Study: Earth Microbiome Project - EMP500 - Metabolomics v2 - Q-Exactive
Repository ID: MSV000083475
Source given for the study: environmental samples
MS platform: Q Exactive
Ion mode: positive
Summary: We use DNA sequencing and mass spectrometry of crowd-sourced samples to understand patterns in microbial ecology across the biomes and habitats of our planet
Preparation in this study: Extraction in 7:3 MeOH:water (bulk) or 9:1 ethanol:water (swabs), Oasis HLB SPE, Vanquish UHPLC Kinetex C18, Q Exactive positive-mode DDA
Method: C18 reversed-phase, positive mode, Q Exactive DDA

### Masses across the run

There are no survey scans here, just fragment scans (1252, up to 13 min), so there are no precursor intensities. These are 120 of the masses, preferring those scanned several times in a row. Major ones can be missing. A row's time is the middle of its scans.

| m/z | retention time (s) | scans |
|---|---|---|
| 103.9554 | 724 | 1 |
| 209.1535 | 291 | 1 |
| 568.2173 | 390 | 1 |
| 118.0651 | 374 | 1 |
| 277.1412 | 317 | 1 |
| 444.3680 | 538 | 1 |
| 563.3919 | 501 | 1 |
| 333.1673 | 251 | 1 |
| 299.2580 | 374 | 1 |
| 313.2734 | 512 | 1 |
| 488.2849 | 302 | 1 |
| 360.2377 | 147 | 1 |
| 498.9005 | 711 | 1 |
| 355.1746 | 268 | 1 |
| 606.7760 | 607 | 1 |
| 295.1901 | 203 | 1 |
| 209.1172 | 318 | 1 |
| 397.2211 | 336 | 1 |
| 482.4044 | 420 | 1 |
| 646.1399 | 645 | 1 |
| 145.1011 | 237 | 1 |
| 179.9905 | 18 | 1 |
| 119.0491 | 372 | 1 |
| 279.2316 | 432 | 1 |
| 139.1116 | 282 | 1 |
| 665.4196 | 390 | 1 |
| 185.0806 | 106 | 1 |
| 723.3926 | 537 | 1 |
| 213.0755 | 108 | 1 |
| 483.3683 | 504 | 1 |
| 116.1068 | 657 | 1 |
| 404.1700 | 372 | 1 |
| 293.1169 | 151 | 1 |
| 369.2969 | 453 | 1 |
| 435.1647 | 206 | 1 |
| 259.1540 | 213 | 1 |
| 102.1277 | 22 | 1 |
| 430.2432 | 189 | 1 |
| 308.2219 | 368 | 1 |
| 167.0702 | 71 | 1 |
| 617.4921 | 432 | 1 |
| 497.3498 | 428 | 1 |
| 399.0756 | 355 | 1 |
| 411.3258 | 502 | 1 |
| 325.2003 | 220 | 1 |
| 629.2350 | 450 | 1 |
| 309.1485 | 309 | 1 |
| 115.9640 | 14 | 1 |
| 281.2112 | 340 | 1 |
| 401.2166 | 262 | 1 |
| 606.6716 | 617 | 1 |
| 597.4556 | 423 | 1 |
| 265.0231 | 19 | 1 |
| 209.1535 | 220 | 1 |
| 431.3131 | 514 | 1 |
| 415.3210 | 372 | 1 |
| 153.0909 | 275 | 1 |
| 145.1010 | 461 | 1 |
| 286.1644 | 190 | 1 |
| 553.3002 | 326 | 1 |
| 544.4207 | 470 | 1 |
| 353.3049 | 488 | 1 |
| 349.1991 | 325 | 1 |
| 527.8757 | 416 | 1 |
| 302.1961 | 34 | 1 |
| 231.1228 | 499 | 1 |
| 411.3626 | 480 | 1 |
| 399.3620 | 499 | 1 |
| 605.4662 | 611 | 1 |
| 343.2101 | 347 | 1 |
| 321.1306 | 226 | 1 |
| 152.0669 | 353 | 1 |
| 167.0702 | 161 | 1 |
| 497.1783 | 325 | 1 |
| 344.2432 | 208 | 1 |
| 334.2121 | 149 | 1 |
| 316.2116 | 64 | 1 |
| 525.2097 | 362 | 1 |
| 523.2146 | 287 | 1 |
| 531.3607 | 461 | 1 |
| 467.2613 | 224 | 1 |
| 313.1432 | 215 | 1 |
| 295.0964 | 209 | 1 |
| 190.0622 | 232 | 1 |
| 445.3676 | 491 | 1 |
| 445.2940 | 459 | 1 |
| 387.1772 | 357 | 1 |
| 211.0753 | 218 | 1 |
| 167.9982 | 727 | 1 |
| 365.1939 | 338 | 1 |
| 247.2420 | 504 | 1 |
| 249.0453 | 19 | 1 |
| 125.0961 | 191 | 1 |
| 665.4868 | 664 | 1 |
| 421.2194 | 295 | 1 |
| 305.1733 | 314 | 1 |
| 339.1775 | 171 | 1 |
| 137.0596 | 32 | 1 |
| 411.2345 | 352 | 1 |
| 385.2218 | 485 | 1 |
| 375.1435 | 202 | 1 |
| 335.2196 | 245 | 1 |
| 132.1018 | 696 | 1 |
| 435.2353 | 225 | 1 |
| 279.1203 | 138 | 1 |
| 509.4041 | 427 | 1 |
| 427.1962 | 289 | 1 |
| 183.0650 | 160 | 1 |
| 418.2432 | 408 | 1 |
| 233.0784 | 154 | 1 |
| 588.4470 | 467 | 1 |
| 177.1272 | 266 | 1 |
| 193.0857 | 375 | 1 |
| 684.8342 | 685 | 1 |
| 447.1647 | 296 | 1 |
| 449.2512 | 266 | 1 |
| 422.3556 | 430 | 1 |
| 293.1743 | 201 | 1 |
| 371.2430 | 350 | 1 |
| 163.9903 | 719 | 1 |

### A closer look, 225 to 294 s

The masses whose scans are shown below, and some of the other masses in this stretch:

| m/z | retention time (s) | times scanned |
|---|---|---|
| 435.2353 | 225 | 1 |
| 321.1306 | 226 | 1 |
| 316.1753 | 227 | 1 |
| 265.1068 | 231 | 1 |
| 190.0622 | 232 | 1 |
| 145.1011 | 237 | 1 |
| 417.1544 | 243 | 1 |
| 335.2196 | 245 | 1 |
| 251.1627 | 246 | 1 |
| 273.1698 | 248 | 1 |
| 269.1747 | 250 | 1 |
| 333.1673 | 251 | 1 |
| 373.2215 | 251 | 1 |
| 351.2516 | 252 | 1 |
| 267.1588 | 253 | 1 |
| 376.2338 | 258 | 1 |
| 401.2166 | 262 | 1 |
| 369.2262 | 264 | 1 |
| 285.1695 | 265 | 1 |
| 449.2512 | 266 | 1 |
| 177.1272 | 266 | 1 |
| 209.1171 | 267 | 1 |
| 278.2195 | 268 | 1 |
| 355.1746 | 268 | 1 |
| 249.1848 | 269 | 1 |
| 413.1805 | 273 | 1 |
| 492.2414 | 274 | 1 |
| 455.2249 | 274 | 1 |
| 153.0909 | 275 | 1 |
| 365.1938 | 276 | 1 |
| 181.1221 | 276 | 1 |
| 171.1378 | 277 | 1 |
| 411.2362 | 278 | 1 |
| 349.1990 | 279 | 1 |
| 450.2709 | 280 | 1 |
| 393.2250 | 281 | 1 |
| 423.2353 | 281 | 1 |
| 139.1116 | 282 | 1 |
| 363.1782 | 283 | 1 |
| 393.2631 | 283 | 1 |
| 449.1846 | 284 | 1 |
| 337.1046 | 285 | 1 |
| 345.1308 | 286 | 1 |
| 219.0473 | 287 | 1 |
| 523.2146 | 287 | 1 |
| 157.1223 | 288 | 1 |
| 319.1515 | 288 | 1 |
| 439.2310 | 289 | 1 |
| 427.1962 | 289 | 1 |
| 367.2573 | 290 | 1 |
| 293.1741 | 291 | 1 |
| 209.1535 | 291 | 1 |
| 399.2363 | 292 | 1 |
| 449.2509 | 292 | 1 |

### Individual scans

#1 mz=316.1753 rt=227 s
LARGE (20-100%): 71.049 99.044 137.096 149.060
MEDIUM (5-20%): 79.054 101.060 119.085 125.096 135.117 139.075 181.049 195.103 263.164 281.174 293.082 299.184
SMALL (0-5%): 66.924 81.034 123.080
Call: C15H26NO6+; most likely C15H22O6 as [M+NH4]+. No structure assigned. Estimated probability 0.88.
Chance of each structure for C15H22O6 [M+NH4]+: 2-[2-[2-(2-hydroxyethoxy)ethoxy]ethoxy]ethyl benzoate, O=C(OCCOCCOCCOCCO)c1ccccc1, p=0.34; other, p=0.66
Fragment ions: 149.060 C9H9O2+; 139.075 C8H11O2+; 137.096 C9H13O+; 135.117 C10H15+; 125.096 C8H13O+; 123.080 C8H11O+; 119.085 C9H11+; 101.060 C5H9O2+; 99.044 C5H7O2+; 81.034 C5H5O+; 79.054 C6H7+; 71.049 C4H7O+

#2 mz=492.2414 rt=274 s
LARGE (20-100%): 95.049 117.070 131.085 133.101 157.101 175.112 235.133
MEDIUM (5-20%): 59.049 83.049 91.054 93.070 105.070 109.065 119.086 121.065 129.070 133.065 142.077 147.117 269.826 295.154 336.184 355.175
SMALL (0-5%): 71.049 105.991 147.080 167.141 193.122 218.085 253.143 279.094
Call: C22H38NO11+; most likely C22H34O11 as [M+NH4]+. No structure assigned. Estimated probability 0.88.
Fragment ions: 355.175 C18H27O7+; 295.154 C16H23O5+; 253.143 C14H21O4+; 235.133 C14H19O3+; 193.122 C12H17O2+; 175.112 C12H15O+; 157.101 C12H13+; 147.117 C11H15+; 147.080 C10H11O+; 133.101 C10H13+; 133.065 C9H9O+; 131.085 C10H11+; 129.070 C10H9+; 121.065 C8H9O+; 119.086 C9H11+; 117.070 C9H9+; 109.065 C7H9O+; 105.070 C8H9+; 95.049 C6H7O+; 93.070 C7H9+; 91.054 C7H7+; 83.049 C5H7O+; 71.049 C4H7O+; 59.049 C3H7O+

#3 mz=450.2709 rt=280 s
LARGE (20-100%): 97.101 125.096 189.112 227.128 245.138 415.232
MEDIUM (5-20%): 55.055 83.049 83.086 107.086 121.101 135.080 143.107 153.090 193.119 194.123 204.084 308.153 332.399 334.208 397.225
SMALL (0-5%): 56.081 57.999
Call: Tentative composition C21H40NO9+.
Fragment ions: 415.232 C21H35O8+ (H2O + NH3 lost); 245.138 C12H21O5+; 227.128 C12H19O4+; 189.112 C9H17O4+; 153.090 C9H13O2+; 143.107 C8H15O2+; 135.080 C9H11O+; 125.096 C8H13O+; 121.101 C9H13+; 107.086 C8H11+; 97.101 C7H13+; 83.086 C6H11+; 83.049 C5H7O+; 55.055 C4H7+

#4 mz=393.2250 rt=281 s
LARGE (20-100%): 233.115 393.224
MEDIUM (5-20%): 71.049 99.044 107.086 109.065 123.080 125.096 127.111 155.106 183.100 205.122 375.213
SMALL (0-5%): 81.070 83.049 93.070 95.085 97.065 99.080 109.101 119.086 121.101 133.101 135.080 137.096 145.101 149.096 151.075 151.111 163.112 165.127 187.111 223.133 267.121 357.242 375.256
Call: C20H34NaO6+; most likely C20H34O6 as [M+Na]+. No structure assigned. Estimated probability 0.87.
Fragment ions: 393.224 C20H34NaO6+ precursor; 233.115 C12H18NaO3+; 223.133 C13H19O3+; 205.122 C13H17O2+; 183.100 C8H16NaO3+; 163.112 C11H15O+; 155.106 C9H15O2+; 151.075 C9H11O2+; 135.080 C9H11O+; 133.101 C10H13+; 127.111 C8H15O+; 125.096 C8H13O+; 123.080 C8H11O+; 121.101 C9H13+; 109.065 C7H9O+; 107.086 C8H11+; 99.044 C5H7O2+; 95.085 C7H11+; 93.070 C7H9+; 83.049 C5H7O+; 81.070 C6H9+; 71.049 C4H7O+

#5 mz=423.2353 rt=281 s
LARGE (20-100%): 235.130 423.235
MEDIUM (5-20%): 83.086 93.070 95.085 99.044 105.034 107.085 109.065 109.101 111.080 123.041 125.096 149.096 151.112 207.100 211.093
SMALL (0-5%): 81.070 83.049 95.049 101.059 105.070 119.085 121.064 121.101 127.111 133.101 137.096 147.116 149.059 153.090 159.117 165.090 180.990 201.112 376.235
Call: C21H36NaO7+; most likely C21H36O7 as [M+Na]+. No structure assigned. Estimated probability 0.87.
Fragment ions: 423.235 C21H36NaO7+ precursor; 235.130 C12H20NaO3+; 211.093 C9H16NaO4+; 201.112 C10H17O4+; 159.117 C12H15+; 153.090 C9H13O2+; 151.112 C10H15O+; 149.096 C10H13O+; 149.059 C9H9O2+; 147.116 C11H15+; 137.096 C9H13O+; 133.101 C10H13+; 127.111 C8H15O+; 125.096 C8H13O+; 123.041 C5H8NaO2+; 121.101 C9H13+; 121.064 C8H9O+; 119.085 C9H11+; 111.080 C7H11O+; 109.101 C8H13+; 109.065 C7H9O+; 107.085 C8H11+; 105.070 C8H9+; 105.034 C7H5O+; 101.059 C5H9O2+; 99.044 C5H7O2+; 95.085 C7H11+; 95.049 C6H7O+; 93.070 C7H9+; 83.086 C6H11+; 83.049 C5H7O+; 81.070 C6H9+

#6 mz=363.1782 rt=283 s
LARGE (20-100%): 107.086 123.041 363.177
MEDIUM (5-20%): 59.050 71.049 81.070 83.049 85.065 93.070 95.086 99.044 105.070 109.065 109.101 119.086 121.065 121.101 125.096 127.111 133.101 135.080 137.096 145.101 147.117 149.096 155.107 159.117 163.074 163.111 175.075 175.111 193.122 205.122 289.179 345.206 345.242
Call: C18H28NaO6+; most likely C18H28O6 as [M+Na]+. No structure assigned. Estimated probability 0.76.
Fragment ions: 363.177 C18H28NaO6+ precursor; 289.179 C18H25O3+; 205.122 C13H17O2+; 193.122 C12H17O2+; 175.111 C12H15O+; 175.075 C11H11O2+; 163.111 C11H15O+; 159.117 C12H15+; 155.107 C9H15O2+; 149.096 C10H13O+; 147.117 C11H15+; 145.101 C11H13+; 137.096 C9H13O+; 135.080 C9H11O+; 133.101 C10H13+; 127.111 C8H15O+; 125.096 C8H13O+; 123.041 C5H8NaO2+; 121.101 C9H13+; 121.065 C8H9O+; 119.086 C9H11+; 109.101 C8H13+; 109.065 C7H9O+; 107.086 C8H11+; 105.070 C8H9+; 99.044 C5H7O2+; 95.086 C7H11+; 93.070 C7H9+; 85.065 C5H9O+; 83.049 C5H7O+; 81.070 C6H9+; 71.049 C4H7O+; 59.050 C3H7O+

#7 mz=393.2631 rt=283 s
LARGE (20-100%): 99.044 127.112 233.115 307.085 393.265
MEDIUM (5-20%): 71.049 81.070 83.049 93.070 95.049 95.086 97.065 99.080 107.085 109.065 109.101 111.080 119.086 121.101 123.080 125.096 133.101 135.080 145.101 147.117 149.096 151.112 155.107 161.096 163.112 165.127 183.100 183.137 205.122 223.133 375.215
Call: Composition C23H37O5+; not identified further. Estimated probability 0.98.
Fragment ions: 393.265 C23H37O5+ precursor; 223.133 C13H19O3+; 205.122 C13H17O2+; 183.137 C11H19O2+; 165.127 C11H17O+; 163.112 C11H15O+; 161.096 C11H13O+; 155.107 C9H15O2+; 151.112 C10H15O+; 149.096 C10H13O+; 147.117 C11H15+; 145.101 C11H13+; 135.080 C9H11O+; 133.101 C10H13+; 127.112 C8H15O+; 125.096 C8H13O+; 123.080 C8H11O+; 121.101 C9H13+; 119.086 C9H11+; 111.080 C7H11O+; 109.101 C8H13+; 109.065 C7H9O+; 107.085 C8H11+; 99.080 C6H11O+; 99.044 C5H7O2+; 97.065 C6H9O+; 95.086 C7H11+; 95.049 C6H7O+; 93.070 C7H9+; 83.049 C5H7O+; 81.070 C6H9+; 71.049 C4H7O+

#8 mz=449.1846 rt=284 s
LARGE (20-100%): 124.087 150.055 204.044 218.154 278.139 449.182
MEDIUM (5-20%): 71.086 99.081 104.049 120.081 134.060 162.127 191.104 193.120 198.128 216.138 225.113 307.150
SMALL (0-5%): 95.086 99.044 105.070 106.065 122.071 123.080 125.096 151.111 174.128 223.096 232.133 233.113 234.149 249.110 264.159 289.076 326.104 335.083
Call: Low-mass fragments fit 174.128 C12H16N+, 162.127 C11H16N+, 125.096 C8H13O+, 124.087 C6H10N3+, 123.080 C8H11O+, 122.071 C6H8N3+, 120.081 C8H10N+, 106.065 C7H8N+, 104.049 C7H6N+, 99.081 C6H11O+, 99.044 C5H7O2+, 95.086 C7H11+, 71.086 C5H11+. Possible markers: 120.081 (phenylalanine immonium).

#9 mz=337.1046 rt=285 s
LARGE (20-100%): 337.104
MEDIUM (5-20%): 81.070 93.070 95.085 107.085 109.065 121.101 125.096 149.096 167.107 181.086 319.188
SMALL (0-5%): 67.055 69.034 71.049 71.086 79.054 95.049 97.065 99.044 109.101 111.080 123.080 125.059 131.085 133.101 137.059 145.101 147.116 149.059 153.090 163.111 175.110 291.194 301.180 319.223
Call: C18H18NaO5+; most likely C18H18O5 as [M+Na]+. No structure assigned. A better scan would help confirm this. Estimated probability 0.71.
Fragment ions: 337.104 C18H18NaO5+ precursor; 181.086 C10H13O3+; 167.107 C10H15O2+; 163.111 C11H15O+; 149.096 C10H13O+; 149.059 C9H9O2+; 147.116 C11H15+; 145.101 C11H13+; 137.059 C8H9O2+; 133.101 C10H13+; 131.085 C10H11+; 125.096 C8H13O+; 125.059 C7H9O2+; 123.080 C8H11O+; 121.101 C9H13+; 111.080 C7H11O+; 109.101 C8H13+; 109.065 C7H9O+; 107.085 C8H11+; 99.044 C5H7O2+; 97.065 C6H9O+; 95.085 C7H11+; 95.049 C6H7O+; 93.070 C7H9+; 81.070 C6H9+; 79.054 C6H7+; 71.086 C5H11+; 71.049 C4H7O+; 69.034 C4H5O+; 67.055 C5H7+

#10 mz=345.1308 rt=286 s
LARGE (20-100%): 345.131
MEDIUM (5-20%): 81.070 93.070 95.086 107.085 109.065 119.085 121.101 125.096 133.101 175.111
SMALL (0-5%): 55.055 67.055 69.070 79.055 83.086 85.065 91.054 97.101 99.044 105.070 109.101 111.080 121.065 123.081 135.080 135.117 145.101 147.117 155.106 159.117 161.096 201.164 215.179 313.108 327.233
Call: Tentative formulas, best first: C12H26O9P+ 0.27; C17H22NaO6+ 0.17. Low-mass fragments fit 159.117 C12H15+, 155.106 C9H15O2+, 147.117 C11H15+, 145.101 C11H13+, 135.117 C10H15+, 135.080 C9H11O+, 133.101 C10H13+, 125.096 C8H13O+, 123.081 C8H11O+, 121.101 C9H13+, 121.065 C8H9O+, 119.085 C9H11+, 111.080 C7H11O+, 109.101 C8H13+, 109.065 C7H9O+, 107.085 C8H11+, 105.070 C8H9+, 99.044 C5H7O2+, 97.101 C7H13+, 95.086 C7H11+, 93.070 C7H9+, 91.054 C7H7+, 85.065 C5H9O+, 83.086 C6H11+, 81.070 C6H9+, 79.055 C6H7+, 69.070 C5H9+, 67.055 C5H7+, 55.055 C4H7+. Possible markers: 91.054 (benzyl or tropylium).

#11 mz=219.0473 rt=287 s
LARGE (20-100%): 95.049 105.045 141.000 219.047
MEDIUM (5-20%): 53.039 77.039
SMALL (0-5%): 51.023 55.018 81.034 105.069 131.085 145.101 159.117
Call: [M+H]+ of C12H10O2S, probably Diphenylsulfone, O=S(=O)(c1ccccc1)c1ccccc1. Estimated probability 0.90. Likely class: Benzene and substituted derivatives.
Chance of each structure for C12H10O2S [M+H]+: Diphenylsulfone, O=S(=O)(c1ccccc1)c1ccccc1, p=0.90; other, p=0.10
Fragment ions: 219.047 C12H11O2S+ precursor; 141.000 C6H5O2S+ (C6H6 lost); 95.049 C6H7O+; 77.039 C6H5+ phenyl; 53.039 C4H5+

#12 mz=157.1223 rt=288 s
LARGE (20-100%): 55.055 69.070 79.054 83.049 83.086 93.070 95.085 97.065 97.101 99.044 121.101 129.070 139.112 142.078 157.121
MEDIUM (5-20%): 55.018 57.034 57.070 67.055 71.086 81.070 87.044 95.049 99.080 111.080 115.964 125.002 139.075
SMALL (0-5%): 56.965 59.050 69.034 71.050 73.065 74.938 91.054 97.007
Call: C9H17O2+; most likely C9H16O2 as [M+H]+. No structure assigned. Estimated probability 0.80.
Chance of each structure for C9H16O2 [M+H]+: Delta-nonalactone, CCCCC1CCCC(=O)O1, p=0.08; Allyl hexanoate, C=CCOC(=O)CCCCC, p=0.04; other, p=0.88
Fragment ions: 157.121 C9H17O2+ precursor; 139.112 C9H15O+ (H2O lost); 121.101 C9H13+ (2 H2O lost); 111.080 C7H11O+ (C2H6O lost); 99.080 C6H11O+ (C3H6O lost); 99.044 C5H7O2+ (C4H10 lost); 97.101 C7H13+ (C2H4O2 lost); 97.065 C6H9O+ (C3H8O lost); 95.085 C7H11+ (C2H6O2 lost); 95.049 C6H7O+; 93.070 C7H9+; 87.044 C4H7O2+ (C5H10 lost); 83.086 C6H11+ (C3H6O2 lost); 83.049 C5H7O+ (C4H10O lost); 81.070 C6H9+ (C3H8O2 lost); 79.054 C6H7+; 71.086 C5H11+ (C4H6O2 lost); 69.070 C5H9+ (C4H8O2 lost); 69.034 C4H5O+ (C5H12O lost); 67.055 C5H7+ (C4H10O2 lost); 57.070 C4H9+; 57.034 C3H5O+; 55.055 C4H7+; 55.018 C3H3O+

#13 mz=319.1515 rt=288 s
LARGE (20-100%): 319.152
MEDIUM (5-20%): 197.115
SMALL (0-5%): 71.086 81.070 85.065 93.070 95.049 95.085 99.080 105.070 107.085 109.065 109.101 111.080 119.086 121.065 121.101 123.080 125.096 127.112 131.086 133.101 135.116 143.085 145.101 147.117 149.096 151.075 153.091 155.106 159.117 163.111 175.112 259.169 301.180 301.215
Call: Tentative composition C16H24NaO5+. Estimated probability 0.59.
Fragment ions: 319.152 C16H24NaO5+ precursor; 197.115 C9H18NaO3+; 175.112 C12H15O+; 163.111 C11H15O+; 159.117 C12H15+; 155.106 C9H15O2+; 153.091 C9H13O2+; 151.075 C9H11O2+; 149.096 C10H13O+; 147.117 C11H15+; 145.101 C11H13+; 143.085 C11H11+; 135.116 C10H15+; 133.101 C10H13+; 131.086 C10H11+; 127.112 C8H15O+; 125.096 C8H13O+; 123.080 C8H11O+; 121.101 C9H13+; 121.065 C8H9O+; 119.086 C9H11+; 111.080 C7H11O+; 109.101 C8H13+; 109.065 C7H9O+; 107.085 C8H11+; 105.070 C8H9+; 99.080 C6H11O+; 95.085 C7H11+; 95.049 C6H7O+; 93.070 C7H9+; 85.065 C5H9O+; 81.070 C6H9+; 71.086 C5H11+

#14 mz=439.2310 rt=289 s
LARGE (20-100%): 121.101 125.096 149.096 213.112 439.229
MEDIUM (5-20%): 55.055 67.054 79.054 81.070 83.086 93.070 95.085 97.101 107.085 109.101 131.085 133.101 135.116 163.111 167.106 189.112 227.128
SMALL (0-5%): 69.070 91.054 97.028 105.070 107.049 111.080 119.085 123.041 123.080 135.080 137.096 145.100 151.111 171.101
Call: Tentative formulas, best first: C23H35O8+ 0.32. Low-mass fragments fit 171.101 C9H15O3+, 151.111 C10H15O+, 149.096 C10H13O+, 137.096 C9H13O+, 135.080 C9H11O+, 133.101 C10H13+, 131.085 C10H11+, 125.096 C8H13O+, 123.080 C8H11O+, 121.101 C9H13+, 119.085 C9H11+, 111.080 C7H11O+, 109.101 C8H13+, 107.085 C8H11+, 107.049 C7H7O+, 105.070 C8H9+, 97.101 C7H13+, 97.028 C5H5O2+, 95.085 C7H11+, 93.070 C7H9+, 91.054 C7H7+, 83.086 C6H11+, 81.070 C6H9+, 79.054 C6H7+, 69.070 C5H9+, 67.054 C5H7+, 55.055 C4H7+.

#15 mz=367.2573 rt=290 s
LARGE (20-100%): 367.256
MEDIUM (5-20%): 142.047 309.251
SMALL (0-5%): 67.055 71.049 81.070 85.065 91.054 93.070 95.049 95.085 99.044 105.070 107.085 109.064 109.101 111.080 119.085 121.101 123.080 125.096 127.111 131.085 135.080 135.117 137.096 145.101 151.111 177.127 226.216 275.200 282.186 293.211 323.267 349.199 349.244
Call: Tentatively CCCCCCCCCCCC(=O)NCCN(CCO)CC(=O)O or a related isomer (C18H36N2O4, [M+Na]+). Estimated probability 0.57.
Fragment ions: 367.256 C18H36N2NaO4+ precursor; 323.267 C17H36N2NaO2+ (CO2 lost); 309.251 C16H34N2NaO2+ (C2H2O2 lost); 293.211 C18H29O3+; 275.200 C18H27O2+; 226.216 C14H28NO+; 177.127 C12H17O+; 151.111 C10H15O+; 145.101 C11H13+; 142.047 C4H9NNaO3+; 137.096 C9H13O+; 135.117 C10H15+; 135.080 C9H11O+; 131.085 C10H11+; 127.111 C8H15O+; 125.096 C8H13O+; 123.080 C8H11O+; 121.101 C9H13+; 119.085 C9H11+; 111.080 C7H11O+; 109.101 C8H13+; 109.064 C7H9O+; 107.085 C8H11+; 105.070 C8H9+; 99.044 C5H7O2+; 95.085 C7H11+; 95.049 C6H7O+; 93.070 C7H9+; 91.054 C7H7+; 85.065 C5H9O+; 81.070 C6H9+; 71.049 C4H7O+; 67.055 C5H7+

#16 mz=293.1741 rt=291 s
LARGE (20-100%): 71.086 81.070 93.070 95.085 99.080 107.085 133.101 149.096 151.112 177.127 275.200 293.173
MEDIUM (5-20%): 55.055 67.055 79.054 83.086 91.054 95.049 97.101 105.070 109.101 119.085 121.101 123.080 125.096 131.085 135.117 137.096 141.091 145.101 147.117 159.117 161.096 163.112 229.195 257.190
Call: C17H25O4+; most likely C17H24O4 as [M+H]+. No structure assigned. Estimated probability 0.74.
Fragment ions: 293.173 C17H25O4+ precursor; 177.127 C12H17O+; 163.112 C11H15O+; 161.096 C11H13O+; 159.117 C12H15+; 151.112 C10H15O+; 149.096 C10H13O+; 147.117 C11H15+; 145.101 C11H13+; 141.091 C8H13O2+; 137.096 C9H13O+; 135.117 C10H15+; 133.101 C10H13+; 131.085 C10H11+; 125.096 C8H13O+; 123.080 C8H11O+; 121.101 C9H13+; 119.085 C9H11+; 109.101 C8H13+; 107.085 C8H11+; 105.070 C8H9+; 99.080 C6H11O+; 97.101 C7H13+; 95.085 C7H11+; 95.049 C6H7O+; 93.070 C7H9+; 91.054 C7H7+; 83.086 C6H11+; 81.070 C6H9+; 79.054 C6H7+; 71.086 C5H11+; 67.055 C5H7+; 55.055 C4H7+

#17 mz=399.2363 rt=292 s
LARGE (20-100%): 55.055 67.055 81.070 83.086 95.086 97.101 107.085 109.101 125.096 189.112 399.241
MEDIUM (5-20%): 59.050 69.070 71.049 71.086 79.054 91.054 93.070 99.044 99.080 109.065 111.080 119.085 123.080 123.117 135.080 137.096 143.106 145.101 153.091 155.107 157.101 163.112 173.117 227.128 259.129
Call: C21H35O7+; most likely C21H34O7 as [M+H]+. No structure assigned. A better scan would help confirm this. Estimated probability 0.80.
Fragment ions: 399.241 C21H35O7+ precursor; 227.128 C12H19O4+; 189.112 C9H17O4+; 173.117 C9H17O3+; 163.112 C11H15O+; 157.101 C12H13+; 155.107 C9H15O2+; 153.091 C9H13O2+; 145.101 C11H13+; 143.106 C8H15O2+; 137.096 C9H13O+; 135.080 C9H11O+; 125.096 C8H13O+; 123.117 C9H15+; 123.080 C8H11O+; 119.085 C9H11+; 111.080 C7H11O+; 109.101 C8H13+; 109.065 C7H9O+; 107.085 C8H11+; 99.080 C6H11O+; 99.044 C5H7O2+; 97.101 C7H13+; 95.086 C7H11+; 93.070 C7H9+; 91.054 C7H7+; 83.086 C6H11+; 81.070 C6H9+; 79.054 C6H7+; 71.086 C5H11+; 71.049 C4H7O+; 69.070 C5H9+; 67.055 C5H7+; 59.050 C3H7O+; 55.055 C4H7+

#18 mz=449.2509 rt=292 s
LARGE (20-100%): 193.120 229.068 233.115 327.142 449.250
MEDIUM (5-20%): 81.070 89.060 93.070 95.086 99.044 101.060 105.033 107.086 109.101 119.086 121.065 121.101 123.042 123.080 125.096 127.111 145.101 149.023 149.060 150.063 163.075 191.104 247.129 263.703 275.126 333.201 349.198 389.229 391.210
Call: Tentative composition C23H38NaO7+. Estimated probability 0.70.
Fragment ions: 449.250 C23H38NaO7+ precursor; 391.210 C20H32NaO6+ (C3H6O lost); 389.229 C21H34NaO5+ (C2H4O2 lost); 349.198 C18H30NaO5+; 327.142 C14H24NaO7+; 233.115 C12H18NaO3+; 229.068 C8H14NaO6+; 193.120 C10H18NaO2+; 191.104 C10H16NaO2+; 163.075 C10H11O2+; 149.060 C9H9O2+; 149.023 C8H5O3+; 145.101 C11H13+; 127.111 C8H15O+; 125.096 C8H13O+; 123.080 C8H11O+; 123.042 C5H8NaO2+; 121.101 C9H13+; 121.065 C8H9O+; 119.086 C9H11+; 109.101 C8H13+; 107.086 C8H11+; 105.033 C7H5O+; 101.060 C5H9O2+; 99.044 C5H7O2+; 95.086 C7H11+; 93.070 C7H9+; 89.060 C4H9O2+; 81.070 C6H9+

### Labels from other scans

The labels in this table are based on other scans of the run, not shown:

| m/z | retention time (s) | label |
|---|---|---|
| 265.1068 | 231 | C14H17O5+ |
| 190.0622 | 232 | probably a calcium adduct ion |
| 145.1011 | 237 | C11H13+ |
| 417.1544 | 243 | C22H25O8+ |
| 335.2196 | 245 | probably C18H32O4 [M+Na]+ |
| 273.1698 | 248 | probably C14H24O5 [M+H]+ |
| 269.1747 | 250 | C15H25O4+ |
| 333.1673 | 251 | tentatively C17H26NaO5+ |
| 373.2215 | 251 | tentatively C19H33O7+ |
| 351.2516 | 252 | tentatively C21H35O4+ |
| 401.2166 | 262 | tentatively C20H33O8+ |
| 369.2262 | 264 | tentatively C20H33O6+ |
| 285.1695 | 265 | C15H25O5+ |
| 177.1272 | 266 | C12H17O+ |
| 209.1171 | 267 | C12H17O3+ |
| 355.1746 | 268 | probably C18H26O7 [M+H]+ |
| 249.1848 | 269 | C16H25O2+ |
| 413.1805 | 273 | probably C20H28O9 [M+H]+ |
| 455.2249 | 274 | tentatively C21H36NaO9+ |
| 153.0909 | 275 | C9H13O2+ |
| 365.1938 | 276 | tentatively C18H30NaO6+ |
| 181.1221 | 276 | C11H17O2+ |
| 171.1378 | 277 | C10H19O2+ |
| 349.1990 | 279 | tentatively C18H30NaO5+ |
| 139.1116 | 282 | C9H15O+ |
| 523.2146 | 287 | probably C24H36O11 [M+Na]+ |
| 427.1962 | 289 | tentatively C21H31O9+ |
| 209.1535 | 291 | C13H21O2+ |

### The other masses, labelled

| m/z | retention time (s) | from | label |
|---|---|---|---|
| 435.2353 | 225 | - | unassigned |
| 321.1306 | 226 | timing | probably [M+Na]+ of the molecule that gives 316.1753 (C15H22O6) |
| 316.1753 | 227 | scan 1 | probably C15H22O6 [M+NH4]+ |
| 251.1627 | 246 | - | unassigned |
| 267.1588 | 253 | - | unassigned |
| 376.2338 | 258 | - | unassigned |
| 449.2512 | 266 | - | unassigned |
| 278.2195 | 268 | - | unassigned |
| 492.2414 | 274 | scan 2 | probably C22H34O11 [M+NH4]+ |
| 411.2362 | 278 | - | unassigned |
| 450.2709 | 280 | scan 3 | tentatively C21H40NO9+ |
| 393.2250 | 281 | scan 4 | probably C20H34O6 [M+Na]+ |
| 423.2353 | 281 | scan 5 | probably C21H36O7 [M+Na]+ |
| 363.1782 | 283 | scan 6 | probably C18H28O6 [M+Na]+ |
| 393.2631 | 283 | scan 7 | C23H37O5+ |
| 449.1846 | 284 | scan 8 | unassigned |
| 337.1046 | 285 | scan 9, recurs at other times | probably C18H18O5 [M+Na]+ (perhaps background, or a peak's tail) |
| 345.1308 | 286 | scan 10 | unassigned |
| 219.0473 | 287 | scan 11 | likely Diphenylsulfone, C12H10O2S [M+H]+, usually a lab contaminant |
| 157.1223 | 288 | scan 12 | probably C9H16O2 [M+H]+ |
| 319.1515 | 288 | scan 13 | tentatively C16H24NaO5+ |
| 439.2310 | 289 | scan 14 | unassigned |
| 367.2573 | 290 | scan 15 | tentatively CCCCCCCCCCCC(=O)NCCN(CCO)CC(=O)O or an isomer, C18H36N2O4 [M+Na]+, usually a lab contaminant |
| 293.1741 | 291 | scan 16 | probably C17H24O4 [M+H]+ |
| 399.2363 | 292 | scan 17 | probably C21H34O7 [M+H]+ |
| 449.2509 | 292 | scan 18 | tentatively C23H38NaO7+ |

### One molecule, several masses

- At 227 s, 2 masses probably come from one molecule, C15H22O6: 316.1753 [M+NH4]+ and 321.1306 [M+Na]+.